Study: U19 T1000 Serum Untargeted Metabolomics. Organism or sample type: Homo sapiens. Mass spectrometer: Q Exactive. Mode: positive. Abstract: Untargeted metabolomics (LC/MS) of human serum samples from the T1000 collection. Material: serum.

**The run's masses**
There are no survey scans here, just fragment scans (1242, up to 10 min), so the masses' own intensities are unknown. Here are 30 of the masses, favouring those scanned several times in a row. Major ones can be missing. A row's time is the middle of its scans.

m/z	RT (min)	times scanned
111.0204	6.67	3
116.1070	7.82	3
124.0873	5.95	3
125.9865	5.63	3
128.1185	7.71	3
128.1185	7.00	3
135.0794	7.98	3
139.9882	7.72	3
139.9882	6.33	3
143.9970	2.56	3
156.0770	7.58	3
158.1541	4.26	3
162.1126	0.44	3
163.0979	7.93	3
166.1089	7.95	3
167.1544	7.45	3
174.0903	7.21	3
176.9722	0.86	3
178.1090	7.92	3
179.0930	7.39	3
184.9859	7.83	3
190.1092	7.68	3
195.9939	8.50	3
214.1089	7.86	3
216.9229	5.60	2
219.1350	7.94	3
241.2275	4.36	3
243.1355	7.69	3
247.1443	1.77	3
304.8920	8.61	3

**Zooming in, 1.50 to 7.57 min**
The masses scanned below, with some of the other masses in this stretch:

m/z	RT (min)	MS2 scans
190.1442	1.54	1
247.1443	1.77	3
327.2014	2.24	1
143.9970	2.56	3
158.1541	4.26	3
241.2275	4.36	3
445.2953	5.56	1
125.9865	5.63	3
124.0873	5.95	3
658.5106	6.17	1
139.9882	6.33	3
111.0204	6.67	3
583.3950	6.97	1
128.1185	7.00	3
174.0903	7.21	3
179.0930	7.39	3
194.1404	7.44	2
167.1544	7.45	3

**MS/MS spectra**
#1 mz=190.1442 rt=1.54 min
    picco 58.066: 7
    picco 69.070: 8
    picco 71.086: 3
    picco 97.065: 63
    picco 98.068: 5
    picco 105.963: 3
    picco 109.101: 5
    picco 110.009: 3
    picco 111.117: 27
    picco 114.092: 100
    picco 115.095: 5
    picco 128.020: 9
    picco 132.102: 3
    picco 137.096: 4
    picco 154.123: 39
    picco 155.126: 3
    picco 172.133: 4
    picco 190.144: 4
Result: Composition C9H20NO3+; not identified further.
Fragment ions:
- 58.066 C3H8N+ (loss of C6H12O3)
- 69.070 C5H9+ (loss of C4H11NO3)
- 97.065 C6H9O+
- 109.101 C8H13+
- 111.117 C8H15+ (loss of CH5NO3)
- 114.092 C6H12NO+ (loss of C3H8O2)
- 154.123 C9H16NO+ (loss of 2 H2O)
- 172.133 C9H18NO2+ (loss of H2O)
- 190.144 C9H20NO3+ (precursor)

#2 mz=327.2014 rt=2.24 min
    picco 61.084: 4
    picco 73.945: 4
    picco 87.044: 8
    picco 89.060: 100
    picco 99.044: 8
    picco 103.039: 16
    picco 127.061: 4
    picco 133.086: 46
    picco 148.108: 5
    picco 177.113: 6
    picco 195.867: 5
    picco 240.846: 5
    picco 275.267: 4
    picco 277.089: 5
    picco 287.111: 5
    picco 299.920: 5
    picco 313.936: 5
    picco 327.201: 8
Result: Best structure, with high confidence: heptaethylene glycol, OCCOCCOCCOCCOCCOCCOCCO (C14H30O8, [M+H]+). Class: Organooxygen compounds.
Chance of each structure for C14H30O8 [M+H]+:
- heptaethylene glycol, OCCOCCOCCOCCOCCOCCOCCO, p=91%
- not listed, p=9%
Fragment ions:
- 87.044 C4H7O2+
- 89.060 C4H9O2+ from *CCOCCO
- 99.044 C5H7O2+
- 103.039 C4H7O3+
- 133.086 C6H13O3+ from *CCOCCOCCO
- 177.113 C8H17O4+ from *CCOCCOCCOCCO
- 327.201 C14H31O8+ (precursor)

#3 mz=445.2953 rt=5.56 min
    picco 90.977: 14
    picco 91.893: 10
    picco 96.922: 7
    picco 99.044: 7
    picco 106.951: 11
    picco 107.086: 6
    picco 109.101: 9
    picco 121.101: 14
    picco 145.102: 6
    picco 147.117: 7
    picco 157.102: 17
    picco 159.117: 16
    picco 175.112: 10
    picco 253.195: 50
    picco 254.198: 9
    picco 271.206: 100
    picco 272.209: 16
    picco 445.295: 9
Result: Likely formula C27H40O5 ([M+H]+, ion C27H41O5+).
Fragment ions:
- 99.044 C5H7O2+
- 107.086 C8H11+
- 109.101 C8H13+
- 121.101 C9H13+
- 145.102 C11H13+
- 147.117 C11H15+
- 157.102 C12H13+
- 159.117 C12H15+
- 175.112 C12H15O+
- 253.195 C19H25+ (loss of C8H16O5)
- 271.206 C19H27O+ (loss of C8H14O4)
- 445.295 C27H41O5+ (precursor)

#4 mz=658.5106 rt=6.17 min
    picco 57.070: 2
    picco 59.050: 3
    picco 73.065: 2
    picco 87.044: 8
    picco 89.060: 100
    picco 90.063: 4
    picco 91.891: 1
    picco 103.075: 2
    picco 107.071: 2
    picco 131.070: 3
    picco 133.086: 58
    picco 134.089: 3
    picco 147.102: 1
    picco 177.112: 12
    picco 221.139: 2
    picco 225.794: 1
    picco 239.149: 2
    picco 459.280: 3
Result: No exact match. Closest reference: Polidocanol, CCCCCCCCCCCCOCCOCCOCCOCCOCCOCCOCCOCCOCCO ([M+NH4]+ 600.4681), shifted by +58.0419 (+C3H6O). Likely C33H68O11, observed as [M+NH4]+. Treat the relationship as a lead only.
Fragment ions:
- 57.070 C4H9+
- 73.065 C4H9O+
- 87.044 C4H7O2+
- 89.060 C4H9O2+
- 103.075 C5H11O2+
- 107.071 C4H11O3+
- 131.070 C6H11O3+
- 133.086 C6H13O3+
- 147.102 C7H15O3+
- 177.112 C8H17O4+
- 221.139 C10H21O5+
- 239.149 C10H23O6+

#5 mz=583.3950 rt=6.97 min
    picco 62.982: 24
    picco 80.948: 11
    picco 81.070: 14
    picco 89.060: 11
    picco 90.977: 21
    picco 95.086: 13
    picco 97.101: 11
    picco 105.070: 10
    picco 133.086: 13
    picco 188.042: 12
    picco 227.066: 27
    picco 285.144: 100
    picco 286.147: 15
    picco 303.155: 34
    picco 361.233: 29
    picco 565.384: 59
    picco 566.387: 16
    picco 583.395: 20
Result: Formula C31H54N2O8 ([M+H]+), rings plus double bonds: 6. No structure assigned.
Fragment ions:
- 81.070 C6H9+
- 95.086 C7H11+
- 97.101 C7H13+
- 105.070 C8H9+
- 188.042 C6H8N2O5+•
- 227.066 C9H11N2O5+
- 285.144 C13H21N2O5+
- 303.155 C13H23N2O6+
- 361.233 C17H33N2O6+
- 565.384 C31H53N2O7+ (loss of H2O)
- 583.395 C31H55N2O8+ (precursor)

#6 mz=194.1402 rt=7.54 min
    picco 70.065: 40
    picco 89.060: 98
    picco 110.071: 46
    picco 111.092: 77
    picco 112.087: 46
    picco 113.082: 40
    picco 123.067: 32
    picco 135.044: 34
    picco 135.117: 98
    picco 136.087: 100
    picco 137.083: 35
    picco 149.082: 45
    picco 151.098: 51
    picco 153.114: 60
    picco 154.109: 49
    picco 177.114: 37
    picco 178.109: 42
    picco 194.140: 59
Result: Composition C9H16N5+; not identified further. This ion alone may not settle the call.
Fragment ions:
- 70.065 C4H8N+ (loss of C5H8N4)
- 110.071 C5H8N3+ (loss of C4H8N2)
- 111.092 C6H11N2+ (loss of C3H5N3)
- 112.087 C5H10N3+ (loss of C4H6N2)
- 113.082 C4H9N4+ (loss of C5H7N)
- 123.067 C5H7N4+ (loss of C4H9N)
- 136.087 C7H10N3+ (loss of C2H6N2)
- 137.083 C6H9N4+ (loss of C3H7N)
- 149.082 C7H9N4+ (loss of C2H7N)
- 151.098 C7H11N4+ (loss of C2H5N)
- 153.114 C7H13N4+ (loss of C2H3N)
- 154.109 C6H12N5+ (loss of C3H4)
- 178.109 C8H12N5+ (loss of CH4)
- 194.140 C9H16N5+ (precursor)

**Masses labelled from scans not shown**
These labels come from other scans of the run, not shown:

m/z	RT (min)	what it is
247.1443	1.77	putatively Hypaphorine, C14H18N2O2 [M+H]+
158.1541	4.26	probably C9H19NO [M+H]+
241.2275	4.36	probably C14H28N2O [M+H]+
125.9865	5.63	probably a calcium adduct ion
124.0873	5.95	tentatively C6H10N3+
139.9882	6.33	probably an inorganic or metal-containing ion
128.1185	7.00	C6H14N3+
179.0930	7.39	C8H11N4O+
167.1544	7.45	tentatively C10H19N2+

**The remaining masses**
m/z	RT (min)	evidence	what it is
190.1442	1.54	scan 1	C9H20NO3+
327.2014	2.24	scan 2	heptaethylene glycol, C14H30O8 [M+H]+, usually a lab contaminant
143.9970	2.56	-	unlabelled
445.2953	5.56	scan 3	probably C27H40O5 [M+H]+
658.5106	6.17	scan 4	probably C33H68O11 [M+NH4]+
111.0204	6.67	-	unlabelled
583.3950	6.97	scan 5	probably C31H54N2O8 [M+H]+
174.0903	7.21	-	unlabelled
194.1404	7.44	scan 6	probably C9H16N5+